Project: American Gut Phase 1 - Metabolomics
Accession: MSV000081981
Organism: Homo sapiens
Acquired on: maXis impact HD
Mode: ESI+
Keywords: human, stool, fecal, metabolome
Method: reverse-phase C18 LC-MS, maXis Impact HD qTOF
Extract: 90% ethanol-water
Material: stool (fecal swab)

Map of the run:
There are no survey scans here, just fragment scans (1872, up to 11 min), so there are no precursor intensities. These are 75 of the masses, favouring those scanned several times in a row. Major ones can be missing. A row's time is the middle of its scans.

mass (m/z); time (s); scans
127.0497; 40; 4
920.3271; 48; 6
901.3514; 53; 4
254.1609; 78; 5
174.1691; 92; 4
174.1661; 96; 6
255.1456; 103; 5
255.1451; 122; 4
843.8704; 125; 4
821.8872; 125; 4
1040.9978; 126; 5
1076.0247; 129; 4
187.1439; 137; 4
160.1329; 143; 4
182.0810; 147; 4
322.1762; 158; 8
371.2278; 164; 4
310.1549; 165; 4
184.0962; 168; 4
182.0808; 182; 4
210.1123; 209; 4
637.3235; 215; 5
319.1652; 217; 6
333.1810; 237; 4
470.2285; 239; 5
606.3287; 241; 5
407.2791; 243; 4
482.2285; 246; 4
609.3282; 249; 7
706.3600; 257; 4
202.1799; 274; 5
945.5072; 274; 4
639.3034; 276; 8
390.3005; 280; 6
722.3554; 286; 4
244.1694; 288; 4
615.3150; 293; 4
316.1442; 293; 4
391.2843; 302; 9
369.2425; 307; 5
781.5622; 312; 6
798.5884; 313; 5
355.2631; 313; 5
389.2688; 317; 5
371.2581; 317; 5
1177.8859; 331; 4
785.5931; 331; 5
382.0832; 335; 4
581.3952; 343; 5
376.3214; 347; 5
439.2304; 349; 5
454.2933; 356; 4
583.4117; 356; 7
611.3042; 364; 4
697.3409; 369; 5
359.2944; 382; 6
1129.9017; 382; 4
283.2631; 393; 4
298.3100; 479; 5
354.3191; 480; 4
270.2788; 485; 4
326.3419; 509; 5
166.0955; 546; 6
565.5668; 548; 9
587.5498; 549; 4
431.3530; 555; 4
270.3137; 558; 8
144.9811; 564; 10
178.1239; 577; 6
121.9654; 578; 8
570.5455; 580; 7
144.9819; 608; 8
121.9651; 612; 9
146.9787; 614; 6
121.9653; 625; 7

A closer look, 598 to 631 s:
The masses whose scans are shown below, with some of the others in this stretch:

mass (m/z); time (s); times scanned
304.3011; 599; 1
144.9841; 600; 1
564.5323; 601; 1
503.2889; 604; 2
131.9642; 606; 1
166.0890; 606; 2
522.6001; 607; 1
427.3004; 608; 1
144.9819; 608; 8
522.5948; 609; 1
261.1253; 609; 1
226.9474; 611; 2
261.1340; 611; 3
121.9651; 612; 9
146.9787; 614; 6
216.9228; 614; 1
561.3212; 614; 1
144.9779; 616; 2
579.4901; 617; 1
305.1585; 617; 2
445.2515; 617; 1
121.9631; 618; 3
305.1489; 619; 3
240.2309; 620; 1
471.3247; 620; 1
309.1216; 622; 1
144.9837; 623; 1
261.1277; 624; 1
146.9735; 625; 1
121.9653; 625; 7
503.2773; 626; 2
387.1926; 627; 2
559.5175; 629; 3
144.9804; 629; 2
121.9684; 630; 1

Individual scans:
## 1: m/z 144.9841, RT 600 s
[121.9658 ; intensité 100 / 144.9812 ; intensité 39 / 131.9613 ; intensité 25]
Reads as inorganic or metal-containing ion. This scan alone may not settle the call. (p = 0.77)

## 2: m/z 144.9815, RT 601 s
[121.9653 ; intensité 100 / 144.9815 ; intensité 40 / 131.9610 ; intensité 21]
Reads as inorganic or metal-containing ion. (p = 0.80)

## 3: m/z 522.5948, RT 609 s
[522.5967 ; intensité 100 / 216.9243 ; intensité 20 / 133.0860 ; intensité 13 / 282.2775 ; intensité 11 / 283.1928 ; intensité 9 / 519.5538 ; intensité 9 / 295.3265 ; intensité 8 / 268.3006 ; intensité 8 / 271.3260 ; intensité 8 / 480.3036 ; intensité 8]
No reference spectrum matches. No confident formula. Low-mass fragments fit 133.0860 C6H13O3+. Commonly read as 133.0860 (polyethylene glycol unit), though other structures fit.

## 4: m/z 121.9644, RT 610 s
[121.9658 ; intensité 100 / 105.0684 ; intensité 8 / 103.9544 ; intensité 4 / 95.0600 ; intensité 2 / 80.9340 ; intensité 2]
Reads as inorganic or metal-containing ion. This scan alone may not settle the call. (p = 0.78)

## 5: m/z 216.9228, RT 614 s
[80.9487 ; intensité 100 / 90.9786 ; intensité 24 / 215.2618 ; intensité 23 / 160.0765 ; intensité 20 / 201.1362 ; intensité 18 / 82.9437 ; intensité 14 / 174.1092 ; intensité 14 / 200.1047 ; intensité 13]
Probably not a sample metabolite as such: salt cluster ion, C2O2ClF3Na3+. This scan alone may not settle the call. (p = 0.95)

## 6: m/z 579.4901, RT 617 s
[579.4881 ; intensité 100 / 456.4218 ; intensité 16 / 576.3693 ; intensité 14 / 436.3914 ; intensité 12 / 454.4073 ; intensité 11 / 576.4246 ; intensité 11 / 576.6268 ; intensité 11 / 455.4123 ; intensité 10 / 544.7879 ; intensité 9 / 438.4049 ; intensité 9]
Tentative composition C38H63N2O2+. This scan alone may not settle the call.

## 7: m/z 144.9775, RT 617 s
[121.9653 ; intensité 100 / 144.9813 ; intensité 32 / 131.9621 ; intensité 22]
Reads as inorganic or metal-containing ion. (p = 0.80)

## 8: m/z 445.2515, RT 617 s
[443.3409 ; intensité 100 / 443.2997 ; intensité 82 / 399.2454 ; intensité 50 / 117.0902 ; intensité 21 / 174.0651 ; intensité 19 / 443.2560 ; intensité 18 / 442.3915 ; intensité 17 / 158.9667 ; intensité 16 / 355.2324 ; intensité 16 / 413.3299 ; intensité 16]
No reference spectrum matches. No confident formula. Precursor loses CH2O2 to 399.2454.

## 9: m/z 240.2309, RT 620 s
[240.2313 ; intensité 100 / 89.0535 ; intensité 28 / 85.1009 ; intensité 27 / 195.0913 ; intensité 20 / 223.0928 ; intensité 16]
Tentative composition C15H30NO+. This scan alone may not settle the call.

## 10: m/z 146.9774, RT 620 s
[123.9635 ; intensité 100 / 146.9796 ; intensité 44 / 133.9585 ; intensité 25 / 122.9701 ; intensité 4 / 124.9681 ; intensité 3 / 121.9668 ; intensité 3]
Reads as inorganic or metal-containing ion. (p = 0.80)

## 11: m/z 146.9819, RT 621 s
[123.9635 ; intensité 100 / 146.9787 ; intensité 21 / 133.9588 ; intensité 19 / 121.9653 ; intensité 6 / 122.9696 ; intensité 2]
Reads as inorganic or metal-containing ion. (p = 0.80)

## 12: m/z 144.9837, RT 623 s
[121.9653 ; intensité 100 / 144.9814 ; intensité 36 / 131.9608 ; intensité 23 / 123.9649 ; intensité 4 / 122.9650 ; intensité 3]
Tentative composition C5H2N2NaS+. This scan alone may not settle the call. Some main peaks are unassigned, so the spectrum may be mixed.

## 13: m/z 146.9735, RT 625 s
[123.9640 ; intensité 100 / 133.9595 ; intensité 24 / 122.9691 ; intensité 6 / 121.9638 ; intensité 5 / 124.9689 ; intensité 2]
Reads as inorganic or metal-containing ion. (p = 0.80)

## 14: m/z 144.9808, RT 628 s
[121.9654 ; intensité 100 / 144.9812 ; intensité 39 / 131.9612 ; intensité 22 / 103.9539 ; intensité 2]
Reads as inorganic or metal-containing ion. (p = 0.80)

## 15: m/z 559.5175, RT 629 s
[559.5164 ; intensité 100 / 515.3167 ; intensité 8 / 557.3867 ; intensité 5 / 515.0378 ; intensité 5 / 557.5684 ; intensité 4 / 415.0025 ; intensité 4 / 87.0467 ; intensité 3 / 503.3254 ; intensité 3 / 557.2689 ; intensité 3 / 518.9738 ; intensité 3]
Tentative composition C34H68N2NaO2+. Another ion of the same compound would help confirm this.

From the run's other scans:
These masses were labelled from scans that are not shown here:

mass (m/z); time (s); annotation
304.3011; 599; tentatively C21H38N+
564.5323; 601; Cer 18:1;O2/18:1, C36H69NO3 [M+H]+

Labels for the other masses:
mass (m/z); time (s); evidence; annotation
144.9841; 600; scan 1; probably an inorganic or metal-containing ion
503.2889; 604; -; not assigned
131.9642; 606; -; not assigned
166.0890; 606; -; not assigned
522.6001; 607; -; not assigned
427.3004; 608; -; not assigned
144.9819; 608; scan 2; probably an inorganic or metal-containing ion
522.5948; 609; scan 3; not assigned
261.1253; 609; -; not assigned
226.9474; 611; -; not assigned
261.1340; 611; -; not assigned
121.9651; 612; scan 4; probably an inorganic or metal-containing ion
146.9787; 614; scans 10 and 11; probably an inorganic or metal-containing ion
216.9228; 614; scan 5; probably a salt cluster ion
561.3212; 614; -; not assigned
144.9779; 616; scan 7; probably an inorganic or metal-containing ion
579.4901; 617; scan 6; tentatively C38H63N2O2+
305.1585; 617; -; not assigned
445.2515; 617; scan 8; not assigned
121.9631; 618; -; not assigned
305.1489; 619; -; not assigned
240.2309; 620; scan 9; tentatively C15H30NO+
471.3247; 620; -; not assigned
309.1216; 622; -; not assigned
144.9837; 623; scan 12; tentatively C5H2N2NaS+ (the spectrum may be mixed)
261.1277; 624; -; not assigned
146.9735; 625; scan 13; probably an inorganic or metal-containing ion
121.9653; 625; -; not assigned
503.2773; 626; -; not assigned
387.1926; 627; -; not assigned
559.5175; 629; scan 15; tentatively C34H68N2NaO2+
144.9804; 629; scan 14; probably an inorganic or metal-containing ion
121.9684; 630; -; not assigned